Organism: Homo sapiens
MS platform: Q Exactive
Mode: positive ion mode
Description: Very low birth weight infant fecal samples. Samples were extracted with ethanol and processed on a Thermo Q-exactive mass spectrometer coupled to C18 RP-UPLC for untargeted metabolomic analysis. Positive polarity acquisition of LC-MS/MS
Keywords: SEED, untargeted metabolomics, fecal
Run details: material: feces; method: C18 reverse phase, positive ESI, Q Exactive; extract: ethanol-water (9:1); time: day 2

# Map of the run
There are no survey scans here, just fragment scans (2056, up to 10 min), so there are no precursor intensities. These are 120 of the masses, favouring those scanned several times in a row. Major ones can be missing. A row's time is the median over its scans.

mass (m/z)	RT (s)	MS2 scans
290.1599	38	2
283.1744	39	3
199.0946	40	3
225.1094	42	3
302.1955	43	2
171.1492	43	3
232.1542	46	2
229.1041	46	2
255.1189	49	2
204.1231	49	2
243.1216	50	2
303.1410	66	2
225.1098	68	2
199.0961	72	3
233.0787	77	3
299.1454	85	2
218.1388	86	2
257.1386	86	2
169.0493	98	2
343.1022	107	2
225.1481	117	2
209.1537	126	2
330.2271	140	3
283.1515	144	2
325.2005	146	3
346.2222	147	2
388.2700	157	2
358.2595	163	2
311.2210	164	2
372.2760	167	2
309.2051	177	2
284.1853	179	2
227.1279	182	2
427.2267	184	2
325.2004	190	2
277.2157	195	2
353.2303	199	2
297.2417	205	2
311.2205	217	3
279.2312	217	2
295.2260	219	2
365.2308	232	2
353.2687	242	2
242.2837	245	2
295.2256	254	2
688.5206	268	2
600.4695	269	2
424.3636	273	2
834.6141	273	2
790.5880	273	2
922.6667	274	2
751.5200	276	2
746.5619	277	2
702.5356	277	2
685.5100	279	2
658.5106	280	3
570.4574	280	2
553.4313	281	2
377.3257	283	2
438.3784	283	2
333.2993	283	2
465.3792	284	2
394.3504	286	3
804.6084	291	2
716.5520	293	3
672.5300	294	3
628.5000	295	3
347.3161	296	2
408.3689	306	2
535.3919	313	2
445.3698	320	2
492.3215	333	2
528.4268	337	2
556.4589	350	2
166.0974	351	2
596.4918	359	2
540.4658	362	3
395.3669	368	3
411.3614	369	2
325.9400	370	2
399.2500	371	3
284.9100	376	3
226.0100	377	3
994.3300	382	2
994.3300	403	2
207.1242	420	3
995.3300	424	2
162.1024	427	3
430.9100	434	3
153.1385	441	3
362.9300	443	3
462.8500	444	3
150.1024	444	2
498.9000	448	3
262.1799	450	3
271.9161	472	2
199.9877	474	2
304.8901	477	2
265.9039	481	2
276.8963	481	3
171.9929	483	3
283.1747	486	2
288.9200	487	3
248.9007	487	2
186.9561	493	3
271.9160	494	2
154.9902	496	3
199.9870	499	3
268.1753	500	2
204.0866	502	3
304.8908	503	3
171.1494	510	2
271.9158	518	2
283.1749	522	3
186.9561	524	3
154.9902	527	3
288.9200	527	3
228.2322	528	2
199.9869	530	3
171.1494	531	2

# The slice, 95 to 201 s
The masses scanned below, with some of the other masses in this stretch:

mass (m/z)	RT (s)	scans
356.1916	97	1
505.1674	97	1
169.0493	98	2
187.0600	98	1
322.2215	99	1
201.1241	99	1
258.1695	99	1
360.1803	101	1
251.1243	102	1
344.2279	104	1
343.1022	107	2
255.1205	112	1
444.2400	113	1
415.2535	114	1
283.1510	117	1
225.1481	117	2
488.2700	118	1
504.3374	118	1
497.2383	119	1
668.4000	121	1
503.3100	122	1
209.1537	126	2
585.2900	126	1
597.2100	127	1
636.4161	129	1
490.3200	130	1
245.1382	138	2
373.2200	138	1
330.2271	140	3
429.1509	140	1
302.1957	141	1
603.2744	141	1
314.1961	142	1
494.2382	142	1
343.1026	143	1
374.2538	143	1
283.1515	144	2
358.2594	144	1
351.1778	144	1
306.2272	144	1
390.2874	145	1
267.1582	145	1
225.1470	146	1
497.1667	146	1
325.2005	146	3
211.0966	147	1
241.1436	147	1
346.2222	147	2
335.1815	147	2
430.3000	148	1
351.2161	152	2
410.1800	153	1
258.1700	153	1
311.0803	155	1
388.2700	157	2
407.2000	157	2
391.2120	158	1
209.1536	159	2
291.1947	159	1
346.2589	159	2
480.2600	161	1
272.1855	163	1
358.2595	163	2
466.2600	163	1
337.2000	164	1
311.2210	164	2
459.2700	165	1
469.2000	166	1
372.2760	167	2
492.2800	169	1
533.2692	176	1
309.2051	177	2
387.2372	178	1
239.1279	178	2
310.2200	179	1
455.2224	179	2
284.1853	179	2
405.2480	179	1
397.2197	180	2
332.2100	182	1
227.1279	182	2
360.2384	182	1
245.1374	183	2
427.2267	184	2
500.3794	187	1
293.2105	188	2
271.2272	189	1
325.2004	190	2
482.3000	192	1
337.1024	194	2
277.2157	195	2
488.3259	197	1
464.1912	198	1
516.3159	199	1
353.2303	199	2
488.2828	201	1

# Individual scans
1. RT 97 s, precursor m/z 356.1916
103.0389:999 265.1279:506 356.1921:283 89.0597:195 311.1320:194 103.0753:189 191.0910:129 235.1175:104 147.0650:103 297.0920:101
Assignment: Tentatively CCOC(=O)COCCOCCOCCOCCOCC(=O)O (C14H26O9, [M+NH4]+). (p = 0.69). Likely class: Carboxylic acids and derivatives.
Assigned peaks:
89.0597 C4H9O2+
103.0389 C4H7O3+
103.0753 C5H11O2+
147.0650 C6H11O4+
191.0910 C8H15O5+
235.1175 C10H19O6+
265.1279 C11H21O7+ loss of C3H9NO2
311.1320 C12H23O9+ loss of C2H7N
356.1921 C14H30NO9+ precursor
Possible structures for C14H26O9 [M+NH4]+ (probability):
CCOC(=O)COCCOCCOCCOCCOCC(=O)O 0.69
none of these 0.31

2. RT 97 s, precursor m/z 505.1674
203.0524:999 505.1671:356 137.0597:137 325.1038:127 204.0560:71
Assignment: Formula C23H30O11, ion [M+Na]+. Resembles Hovetrichoside A (COc1cc(C(CO)C(OC2OC(CO)C(O)C(O)C2O)c2ccc(O)c(OC)c2)ccc1O) but not peak for peak; possibly an isomer. Compound class: Stilbenes.
Assigned peaks:
137.0597 C8H9O2+
203.0524 C6H12NaO6+
325.1038 C17H18NaO5+
505.1671 C23H30NaO11+ precursor

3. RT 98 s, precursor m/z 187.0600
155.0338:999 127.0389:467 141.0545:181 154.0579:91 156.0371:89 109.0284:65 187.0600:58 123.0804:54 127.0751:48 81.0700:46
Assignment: C8H11O5+; most likely C8H10O5 as [M+H]+. No structure assigned. (p = 0.96).
Assigned peaks:
81.0700 C6H9+
109.0284 C6H5O2+ loss of C2H6O3
127.0389 C6H7O3+ loss of C2H4O2
141.0545 C7H9O3+ loss of CH2O2
155.0338 C7H7O4+ loss of CH4O
187.0600 C8H11O5+ precursor
Possible structures for C8H10O5 [M+H]+ (probability):
5,6-dimethoxybenzene-1,2,4-triol, COc1c(O)cc(O)c(O)c1OC 0.08
3,6-dimethoxybenzene-1,2,4-triol, COc1cc(O)c(OC)c(O)c1O (in silico) 0.07
2,4-dimethoxybenzene-1,3,5-triol, COc1c(O)cc(O)c(OC)c1O 0.04
4R-Talactone B, COC(=O)CC1=C(O)C(=O)OC1C 0.04
none of these 0.77

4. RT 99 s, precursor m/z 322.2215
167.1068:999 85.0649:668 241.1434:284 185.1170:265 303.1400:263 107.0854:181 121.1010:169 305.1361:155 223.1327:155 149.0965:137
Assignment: C15H32NO6+; most likely C15H28O6 as [M+NH4]+. No structure assigned. (p = 0.86).
Assigned peaks:
85.0649 C5H9O+
107.0854 C8H11+
121.1010 C9H13+
149.0965 C10H13O+
167.1068 C10H15O2+
223.1327 C13H19O3+
241.1434 C13H21O4+

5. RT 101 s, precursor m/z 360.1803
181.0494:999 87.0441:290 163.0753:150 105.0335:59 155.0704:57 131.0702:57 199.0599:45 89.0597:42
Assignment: The ion is C20H26NO5+. (p = 0.99).
Assigned peaks:
87.0441 C4H7O2+
105.0335 C7H5O+
131.0702 C6H11O3+
155.0704 C8H11O3+
163.0753 C10H11O2+
181.0494 C9H9O4+
199.0599 C9H11O5+

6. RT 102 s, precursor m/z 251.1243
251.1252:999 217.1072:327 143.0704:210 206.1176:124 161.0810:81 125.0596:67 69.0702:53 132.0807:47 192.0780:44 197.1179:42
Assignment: Best ion formula, uncertain: C12H20NaO4+.

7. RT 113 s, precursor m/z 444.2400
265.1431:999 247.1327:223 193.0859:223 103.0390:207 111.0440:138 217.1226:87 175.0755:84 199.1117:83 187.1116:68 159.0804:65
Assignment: Low-mass fragments fit 103.0390 C4H7O3+. Tentative formulas, best first: C22H38NO6S+, score 0.32; C25H34NO6+, score 0.08. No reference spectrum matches.

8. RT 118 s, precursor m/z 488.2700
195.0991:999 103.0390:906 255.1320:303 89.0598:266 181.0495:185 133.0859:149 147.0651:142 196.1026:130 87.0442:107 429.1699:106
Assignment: Best ion formula, uncertain: C21H38N5O8+. This scan alone may not settle the call. (p = 0.68).
Assigned peaks:
87.0442 C4H7O2+
89.0598 C4H9O2+
103.0390 C4H7O3+
133.0859 C6H13O3+
147.0651 C6H11O4+
181.0495 C9H9O4+
195.0991 C9H13N3O2+•

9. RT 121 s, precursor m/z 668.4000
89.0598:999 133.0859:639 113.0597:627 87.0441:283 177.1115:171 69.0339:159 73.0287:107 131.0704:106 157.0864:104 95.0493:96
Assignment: Low-mass fragments fit 157.0864 C8H13O3+, 89.0598 C4H9O2+, 87.0441 C4H7O2+, 73.0287 C3H5O2+, 69.0339 C4H5O+. Possible markers: 89.0598 (polyethylene glycol unit). Tentative formulas, best first: C35H58NO11+, score 0.36. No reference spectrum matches.

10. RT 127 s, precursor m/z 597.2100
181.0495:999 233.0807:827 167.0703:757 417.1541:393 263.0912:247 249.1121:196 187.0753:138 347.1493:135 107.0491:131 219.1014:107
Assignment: Tentative formulas, best first: C35H33O9+, score 0.28. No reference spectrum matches.

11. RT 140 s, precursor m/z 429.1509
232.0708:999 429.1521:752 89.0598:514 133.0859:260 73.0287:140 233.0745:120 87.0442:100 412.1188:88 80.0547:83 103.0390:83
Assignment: C21H26NaO8+; most likely C21H26O8 as [M+Na]+. No structure assigned. (p = 0.85).
Assigned peaks:
73.0287 C3H5O2+
87.0442 C4H7O2+
89.0598 C4H9O2+
103.0390 C4H7O3+
133.0859 C6H13O3+
232.0708 C11H13NaO4+•
429.1521 C21H26NaO8+ precursor
Possible structures for C21H26O8 [M+Na]+ (probability):
COc1cc(C(O)C(CO)Oc2c(OC)cc(C=CCO)cc2OC)ccc1O 0.47
none of these 0.53

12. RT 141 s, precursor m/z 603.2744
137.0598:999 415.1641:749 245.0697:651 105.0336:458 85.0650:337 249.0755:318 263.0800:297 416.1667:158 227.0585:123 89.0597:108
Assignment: Low-mass fragments fit 89.0597 C4H9O2+. No confident formula. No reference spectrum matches.

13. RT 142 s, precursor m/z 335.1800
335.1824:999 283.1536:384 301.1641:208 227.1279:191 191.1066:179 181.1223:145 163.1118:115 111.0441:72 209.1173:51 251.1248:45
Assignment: No confident formula. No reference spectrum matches.

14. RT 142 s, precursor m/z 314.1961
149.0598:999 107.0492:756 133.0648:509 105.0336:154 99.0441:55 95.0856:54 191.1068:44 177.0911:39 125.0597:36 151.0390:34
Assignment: C16H28NO5+; most likely C16H24O5 as [M+NH4]+. No structure assigned. (p = 0.77).
Assigned peaks:
95.0856 C7H11+
99.0441 C5H7O2+
105.0336 C7H5O+
107.0492 C7H7O+
133.0648 C9H9O+
149.0598 C9H9O2+

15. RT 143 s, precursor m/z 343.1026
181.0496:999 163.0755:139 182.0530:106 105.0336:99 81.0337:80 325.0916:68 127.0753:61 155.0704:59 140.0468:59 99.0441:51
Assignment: [M+H-H2O]+ of C15H20O10; a weak lead is COc1cc(C(=O)OCC2OC(O)C(O)C(O)C2O)cc(OC)c1O or something close to it. (p = 0.54). Likely class: Tannins.
Assigned peaks:
81.0337 C5H5O+
99.0441 C5H7O2+
105.0336 C7H5O+
127.0753 C7H11O2+
155.0704 C8H11O3+
163.0755 C10H11O2+
181.0496 C9H9O4+
325.0916 C15H17O8+ loss of H2O

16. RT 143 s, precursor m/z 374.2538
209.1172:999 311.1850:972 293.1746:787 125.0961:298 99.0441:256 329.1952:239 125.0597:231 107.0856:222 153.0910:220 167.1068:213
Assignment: C19H36NO6+; most likely C19H32O6 as [M+NH4]+. No structure assigned. (p = 0.86).
Assigned peaks:
99.0441 C5H7O2+
107.0856 C8H11+
125.0597 C7H9O2+
125.0961 C8H13O+
153.0910 C9H13O2+
167.1068 C10H15O2+
293.1746 C17H25O4+
311.1850 C17H27O5+
329.1952 C17H29O6+ loss of C2H7N

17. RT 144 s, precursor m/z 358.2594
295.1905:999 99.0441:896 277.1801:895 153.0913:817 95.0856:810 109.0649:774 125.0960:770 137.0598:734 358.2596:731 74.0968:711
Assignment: Best ion formula, uncertain: C19H36NO5+. This scan alone may not settle the call. (p = 0.79).
Assigned peaks:
95.0856 C7H11+
99.0441 C5H7O2+
109.0649 C7H9O+
125.0960 C8H13O+
137.0598 C8H9O2+
153.0913 C9H13O2+
277.1801 C17H25O3+
295.1905 C17H27O4+
358.2596 C19H36NO5+ precursor

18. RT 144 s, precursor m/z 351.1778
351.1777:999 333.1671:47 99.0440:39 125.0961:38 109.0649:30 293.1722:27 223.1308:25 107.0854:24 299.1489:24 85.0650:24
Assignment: C17H28NaO6+; most likely C17H28O6 as [M+Na]+. No structure assigned. This scan alone may not settle the call. (p = 0.75).
Assigned peaks:
85.0650 C5H9O+
99.0440 C5H7O2+
107.0854 C8H11+
109.0649 C7H9O+
125.0961 C8H13O+
223.1308 C11H20NaO3+
293.1722 C15H26NaO4+ loss of C2H2O2
299.1489 C15H23O6+ loss of C2H5Na
333.1671 C17H26NaO5+ loss of H2O
351.1777 C17H28NaO6+ precursor

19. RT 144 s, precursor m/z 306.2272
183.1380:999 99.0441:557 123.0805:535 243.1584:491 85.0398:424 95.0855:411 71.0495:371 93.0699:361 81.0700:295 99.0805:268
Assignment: Best ion formula, uncertain: C15H32NO5+. This ion alone may not settle the call. (p = 0.75).
Assigned peaks:
71.0495 C4H7O+
81.0700 C6H9+
93.0699 C7H9+
95.0855 C7H11+
99.0441 C5H7O2+
99.0805 C6H11O+
123.0805 C8H11O+
243.1584 C13H23O4+

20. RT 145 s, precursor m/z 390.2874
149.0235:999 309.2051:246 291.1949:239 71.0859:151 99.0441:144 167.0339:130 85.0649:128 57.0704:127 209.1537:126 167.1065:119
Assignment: Best ion formula, uncertain: C20H40NO6+. This scan alone may not settle the call. (p = 0.84).
Assigned peaks:
57.0704 C4H9+
71.0859 C5H11+
85.0649 C5H9O+
99.0441 C5H7O2+
149.0235 C8H5O3+
167.0339 C8H7O4+
167.1065 C10H15O2+
209.1537 C13H21O2+
291.1949 C18H27O3+
309.2051 C18H29O4+

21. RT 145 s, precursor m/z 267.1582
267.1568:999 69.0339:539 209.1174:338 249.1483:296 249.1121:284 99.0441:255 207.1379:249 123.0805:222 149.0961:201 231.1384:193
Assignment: Losses from the precursor: H2O to 249.1483, 2 H2O to 231.1384, C2H4O2 to 207.1379. Tentative formulas, best first: C15H23O4+, score 0.88. Assuming C15H23O4+: assigned ions: 249.1483 C15H21O3+, 231.1384 C15H19O2+, 209.1174 C12H17O3+, 207.1379 C13H19O2+, 149.0961 C10H13O+, 123.0805 C8H11O+, 99.0441 C5H7O2+, 69.0339 C4H5O+. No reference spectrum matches.

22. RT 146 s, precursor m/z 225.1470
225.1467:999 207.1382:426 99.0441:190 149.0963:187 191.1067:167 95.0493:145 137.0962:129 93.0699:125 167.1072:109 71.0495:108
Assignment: Low-mass fragments fit 93.0699 C7H9+, 71.0495 C4H7O+. No confident formula. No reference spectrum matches.

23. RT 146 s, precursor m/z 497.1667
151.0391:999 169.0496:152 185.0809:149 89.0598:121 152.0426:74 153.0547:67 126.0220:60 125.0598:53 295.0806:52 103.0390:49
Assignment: [M+H]+ of C23H28O12; a weak lead is COc1cc(C(=O)OCC2OC(Oc3cc(OC)c(OC)c(OC)c3)C(O)C(O)C2O)ccc1O or something close to it. (p = 0.52). Likely class: Tannins.
Assigned peaks:
89.0598 C4H9O2+
103.0390 C4H7O3+
125.0598 C7H9O2+
151.0391 C8H7O3+
153.0547 C8H9O3+
169.0496 C8H9O4+
185.0809 C9H13O4+
295.0806 C14H15O7+

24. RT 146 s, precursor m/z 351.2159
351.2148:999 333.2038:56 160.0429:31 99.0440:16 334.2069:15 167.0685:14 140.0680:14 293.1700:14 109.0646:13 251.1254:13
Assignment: Best ion formula, uncertain: C18H32NaO5+. (p = 0.63).
Assigned peaks:
99.0440 C5H7O2+
109.0646 C7H9O+
167.0685 C7H12NaO3+
251.1254 C12H20NaO4+
333.2038 C18H30NaO4+ loss of H2O
351.2148 C18H32NaO5+ precursor

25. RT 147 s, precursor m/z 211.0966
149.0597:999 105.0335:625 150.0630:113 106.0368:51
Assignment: [M+H]+ of C11H14O4; a weak lead is 2-(2-Hydroxyethoxy)ethyl benzoate, O=C(OCCOCCO)c1ccccc1 or something close to it. (p = 0.52). Likely class: Benzene and substituted derivatives.
Assigned peaks:
105.0335 C7H5O+
149.0597 C9H9O2+ loss of C2H6O2
Possible structures for C11H14O4 [M+H]+ (probability):
2-(2-Hydroxyethoxy)ethyl benzoate, O=C(OCCOCCO)c1ccccc1 0.44
none of these 0.56

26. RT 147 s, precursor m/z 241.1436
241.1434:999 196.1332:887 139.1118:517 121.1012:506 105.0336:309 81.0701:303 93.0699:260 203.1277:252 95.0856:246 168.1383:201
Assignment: The ion is C13H21O4+. This scan alone may not settle the call. (p = 0.97).
Assigned peaks:
81.0701 C6H9+
93.0699 C7H9+
95.0856 C7H11+
105.0336 C7H5O+
121.1012 C9H13+
139.1118 C9H15O+
203.1277 C10H19O4+ loss of C3H2
241.1434 C13H21O4+ precursor
Possible structures for C13H20O4 [M+H]+ (probability):
tridecane-2,5,8,11-tetrone, CCC(=O)CCC(=O)CCC(=O)CCC(C)=O 0.09
tridecane-2,5,8,12-tetrone, CC(=O)CCCC(=O)CCC(=O)CCC(C)=O 0.05
tridecane-2,5,9,12-tetrone, CC(=O)CCC(=O)CCCC(=O)CCC(C)=O 0.05
none of these 0.81

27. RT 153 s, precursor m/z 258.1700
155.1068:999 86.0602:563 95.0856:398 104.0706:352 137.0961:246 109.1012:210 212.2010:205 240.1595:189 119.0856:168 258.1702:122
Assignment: C13H24NO4+; most likely C13H23NO4 as [M+H]+. No structure assigned. (p = 0.88).
Assigned peaks:
86.0602 C4H8NO+
95.0856 C7H11+
104.0706 C4H10NO2+
109.1012 C8H13+
119.0856 C9H11+
137.0961 C9H13O+
155.1068 C9H15O2+
240.1595 C13H22NO3+ loss of H2O
258.1702 C13H24NO4+ precursor

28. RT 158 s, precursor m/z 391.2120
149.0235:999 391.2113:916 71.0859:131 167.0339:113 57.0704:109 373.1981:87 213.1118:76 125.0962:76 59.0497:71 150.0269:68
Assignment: Best ion formula, uncertain: C20H32NaO6+. (p = 0.67).
Assigned peaks:
57.0704 C4H9+
59.0497 C3H7O+
71.0859 C5H11+
125.0962 C8H13O+
149.0235 C8H5O3+
167.0339 C8H7O4+
213.1118 C11H17O4+
373.1981 C20H30NaO5+ loss of H2O
391.2113 C20H32NaO6+ precursor

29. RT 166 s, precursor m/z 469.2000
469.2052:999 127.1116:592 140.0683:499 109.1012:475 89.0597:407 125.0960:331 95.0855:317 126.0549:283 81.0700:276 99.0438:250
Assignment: Low-mass fragments fit 109.1012 C8H13+, 95.0855 C7H11+, 89.0597 C4H9O2+, 81.0700 C6H9+. Possible markers: 89.0597 (polyethylene glycol unit). No confident formula. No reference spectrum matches.

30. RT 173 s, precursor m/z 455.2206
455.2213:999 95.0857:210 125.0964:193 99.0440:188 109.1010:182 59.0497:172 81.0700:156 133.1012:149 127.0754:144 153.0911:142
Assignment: Low-mass fragments fit 133.1012 C10H13+, 125.0964 C8H13O+, 109.1010 C8H13+, 95.0857 C7H11+, 81.0700 C6H9+, 59.0497 C3H7O+. No confident formula. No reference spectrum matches.

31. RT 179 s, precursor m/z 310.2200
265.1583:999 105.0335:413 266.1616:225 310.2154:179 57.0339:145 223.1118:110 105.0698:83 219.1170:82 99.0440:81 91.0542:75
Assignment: Best ion formula, uncertain: C14H32NO6+. The call may need more than this one scan. Some main peaks are unassigned, so the spectrum may be mixed.

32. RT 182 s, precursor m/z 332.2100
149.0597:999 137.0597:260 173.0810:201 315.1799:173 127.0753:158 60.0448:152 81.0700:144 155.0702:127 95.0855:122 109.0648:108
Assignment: Low-mass fragments fit 95.0855 C7H11+, 81.0700 C6H9+, 60.0448 C2H6NO+. No confident formula. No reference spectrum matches.

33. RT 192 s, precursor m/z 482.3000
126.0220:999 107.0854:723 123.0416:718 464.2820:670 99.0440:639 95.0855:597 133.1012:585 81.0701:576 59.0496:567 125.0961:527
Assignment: Low-mass fragments fit 133.1012 C10H13+, 107.0854 C8H11+, 95.0855 C7H11+, 81.0701 C6H9+, 59.0496 C3H7O+. No confident formula. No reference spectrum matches.

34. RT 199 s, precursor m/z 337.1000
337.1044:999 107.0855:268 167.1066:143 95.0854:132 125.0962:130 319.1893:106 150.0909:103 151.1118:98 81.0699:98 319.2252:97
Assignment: Low-mass fragments fit 107.0855 C8H11+, 95.0854 C7H11+, 81.0699 C6H9+. Tentative formulas, best first: C19H17N2O2S+, score 0.09. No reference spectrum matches.

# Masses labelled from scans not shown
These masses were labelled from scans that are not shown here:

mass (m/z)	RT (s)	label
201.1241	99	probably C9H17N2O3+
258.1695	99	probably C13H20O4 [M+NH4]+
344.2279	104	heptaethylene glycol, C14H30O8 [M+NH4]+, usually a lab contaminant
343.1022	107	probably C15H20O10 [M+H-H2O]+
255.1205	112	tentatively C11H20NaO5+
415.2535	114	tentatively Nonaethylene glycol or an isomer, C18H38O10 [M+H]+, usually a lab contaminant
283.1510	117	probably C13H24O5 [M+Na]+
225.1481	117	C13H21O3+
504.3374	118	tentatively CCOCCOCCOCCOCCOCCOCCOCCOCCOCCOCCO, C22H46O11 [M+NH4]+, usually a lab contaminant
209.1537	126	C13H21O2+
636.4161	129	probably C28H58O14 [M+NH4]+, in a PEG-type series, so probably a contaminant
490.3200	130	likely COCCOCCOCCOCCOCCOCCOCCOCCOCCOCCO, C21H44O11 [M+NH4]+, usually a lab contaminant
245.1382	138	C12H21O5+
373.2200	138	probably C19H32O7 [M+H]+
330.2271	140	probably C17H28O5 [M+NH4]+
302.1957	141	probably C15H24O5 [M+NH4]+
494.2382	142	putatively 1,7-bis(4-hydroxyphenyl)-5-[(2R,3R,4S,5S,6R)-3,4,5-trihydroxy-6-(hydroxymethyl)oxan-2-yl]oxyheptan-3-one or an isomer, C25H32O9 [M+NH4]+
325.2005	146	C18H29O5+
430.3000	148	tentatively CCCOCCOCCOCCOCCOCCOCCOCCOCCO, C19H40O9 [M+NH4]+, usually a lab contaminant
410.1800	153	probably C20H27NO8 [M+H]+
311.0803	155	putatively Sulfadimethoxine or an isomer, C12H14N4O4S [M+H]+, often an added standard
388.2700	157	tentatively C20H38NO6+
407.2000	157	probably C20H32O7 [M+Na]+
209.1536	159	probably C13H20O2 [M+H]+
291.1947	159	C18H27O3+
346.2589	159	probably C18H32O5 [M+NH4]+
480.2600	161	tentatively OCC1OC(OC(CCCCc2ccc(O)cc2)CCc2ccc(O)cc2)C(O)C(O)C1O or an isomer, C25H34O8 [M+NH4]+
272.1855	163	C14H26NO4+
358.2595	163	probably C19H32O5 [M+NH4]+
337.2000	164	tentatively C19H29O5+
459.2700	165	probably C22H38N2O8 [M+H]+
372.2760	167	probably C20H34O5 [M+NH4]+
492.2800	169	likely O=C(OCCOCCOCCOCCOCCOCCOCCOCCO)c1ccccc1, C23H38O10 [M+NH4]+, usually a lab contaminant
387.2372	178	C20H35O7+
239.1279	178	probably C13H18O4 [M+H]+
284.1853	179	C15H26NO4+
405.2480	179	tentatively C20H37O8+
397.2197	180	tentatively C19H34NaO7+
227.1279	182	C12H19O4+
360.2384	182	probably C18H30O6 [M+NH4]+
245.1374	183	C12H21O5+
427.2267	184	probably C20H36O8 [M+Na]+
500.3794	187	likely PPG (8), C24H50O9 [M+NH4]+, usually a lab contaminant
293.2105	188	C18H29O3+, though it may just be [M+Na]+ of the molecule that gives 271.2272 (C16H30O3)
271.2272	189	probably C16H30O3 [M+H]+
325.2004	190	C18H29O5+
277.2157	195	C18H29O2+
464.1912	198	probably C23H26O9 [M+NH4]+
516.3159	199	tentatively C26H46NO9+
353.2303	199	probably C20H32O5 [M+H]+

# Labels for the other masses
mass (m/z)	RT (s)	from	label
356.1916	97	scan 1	tentatively CCOC(=O)COCCOCCOCCOCCOCC(=O)O, C14H26O9 [M+NH4]+, usually a lab contaminant
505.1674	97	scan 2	tentatively Hovetrichoside A or an isomer, C23H30O11 [M+Na]+
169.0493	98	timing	probably [M+H-H2O]+ of the molecule that gives 187.0600 (C8H10O5)
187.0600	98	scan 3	probably C8H10O5 [M+H]+
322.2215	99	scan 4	probably C15H28O6 [M+NH4]+
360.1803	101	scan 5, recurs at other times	C20H26NO5+ (perhaps background, or a peak's tail)
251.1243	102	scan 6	tentatively C12H20NaO4+
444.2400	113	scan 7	unknown
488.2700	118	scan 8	tentatively C21H38N5O8+
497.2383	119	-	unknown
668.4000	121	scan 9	unknown
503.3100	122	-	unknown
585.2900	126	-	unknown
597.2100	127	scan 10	unknown
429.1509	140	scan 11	probably C21H26O8 [M+Na]+
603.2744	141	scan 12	unknown
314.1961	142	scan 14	probably C16H24O5 [M+NH4]+
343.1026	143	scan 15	tentatively COc1cc(C(=O)OCC2OC(O)C(O)C(O)C2O)cc(OC)c1O or an isomer, C15H20O10 [M+H-H2O]+
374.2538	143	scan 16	probably C19H32O6 [M+NH4]+
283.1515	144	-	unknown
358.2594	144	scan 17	tentatively C19H36NO5+
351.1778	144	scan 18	probably C17H28O6 [M+Na]+
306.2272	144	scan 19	tentatively C15H32NO5+
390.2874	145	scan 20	tentatively C20H40NO6+
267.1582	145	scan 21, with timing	probably [M+H-H2O]+ of the molecule that gives 302.1957 (C15H24O5)
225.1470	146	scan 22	unknown
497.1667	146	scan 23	tentatively COc1cc(C(=O)OCC2OC(Oc3cc(OC)c(OC)c(OC)c3)C(O)C(O)C2O)ccc1O or an isomer, C23H28O12 [M+H]+
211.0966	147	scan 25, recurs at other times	tentatively 2-(2-Hydroxyethoxy)ethyl benzoate or an isomer, C11H14O4 [M+H]+, usually a lab contaminant (perhaps background, or a peak's tail)
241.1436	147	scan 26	probably C13H21O4+
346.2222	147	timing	probably [M+NH4]+ of the molecule that gives 351.1778 (C17H28O6)
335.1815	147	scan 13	unknown
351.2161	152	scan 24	tentatively C18H32NaO5+
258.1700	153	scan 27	probably C13H23NO4 [M+H]+
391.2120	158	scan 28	tentatively C20H32NaO6+
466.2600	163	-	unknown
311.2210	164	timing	probably [M+H-H2O]+ of the molecule that gives 346.2589 (C18H32O5)
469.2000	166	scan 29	unknown
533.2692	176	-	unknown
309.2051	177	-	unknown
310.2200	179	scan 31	tentatively C14H32NO6+ (the spectrum may be mixed)
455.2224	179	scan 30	unknown
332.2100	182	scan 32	unknown
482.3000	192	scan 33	unknown
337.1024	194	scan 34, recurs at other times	unknown (perhaps background, or a peak's tail)
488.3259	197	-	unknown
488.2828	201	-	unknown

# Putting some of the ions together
- At 98 s, 2 masses probably come from one molecule, C8H10O5: 187.0600 [M+H]+ and 169.0493 [M+H-H2O]+.
- At 141 s, 2 masses probably come from one molecule, C15H24O5: 302.1957 [M+NH4]+ and 267.1582 [M+H-H2O]+.
- At 144 s, 2 masses probably come from one molecule, C17H28O6: 351.1778 [M+Na]+ and 346.2222 [M+NH4]+.
- At 159 s, 2 masses probably come from one molecule, C18H32O5: 346.2589 [M+NH4]+ and 311.2210 [M+H-H2O]+.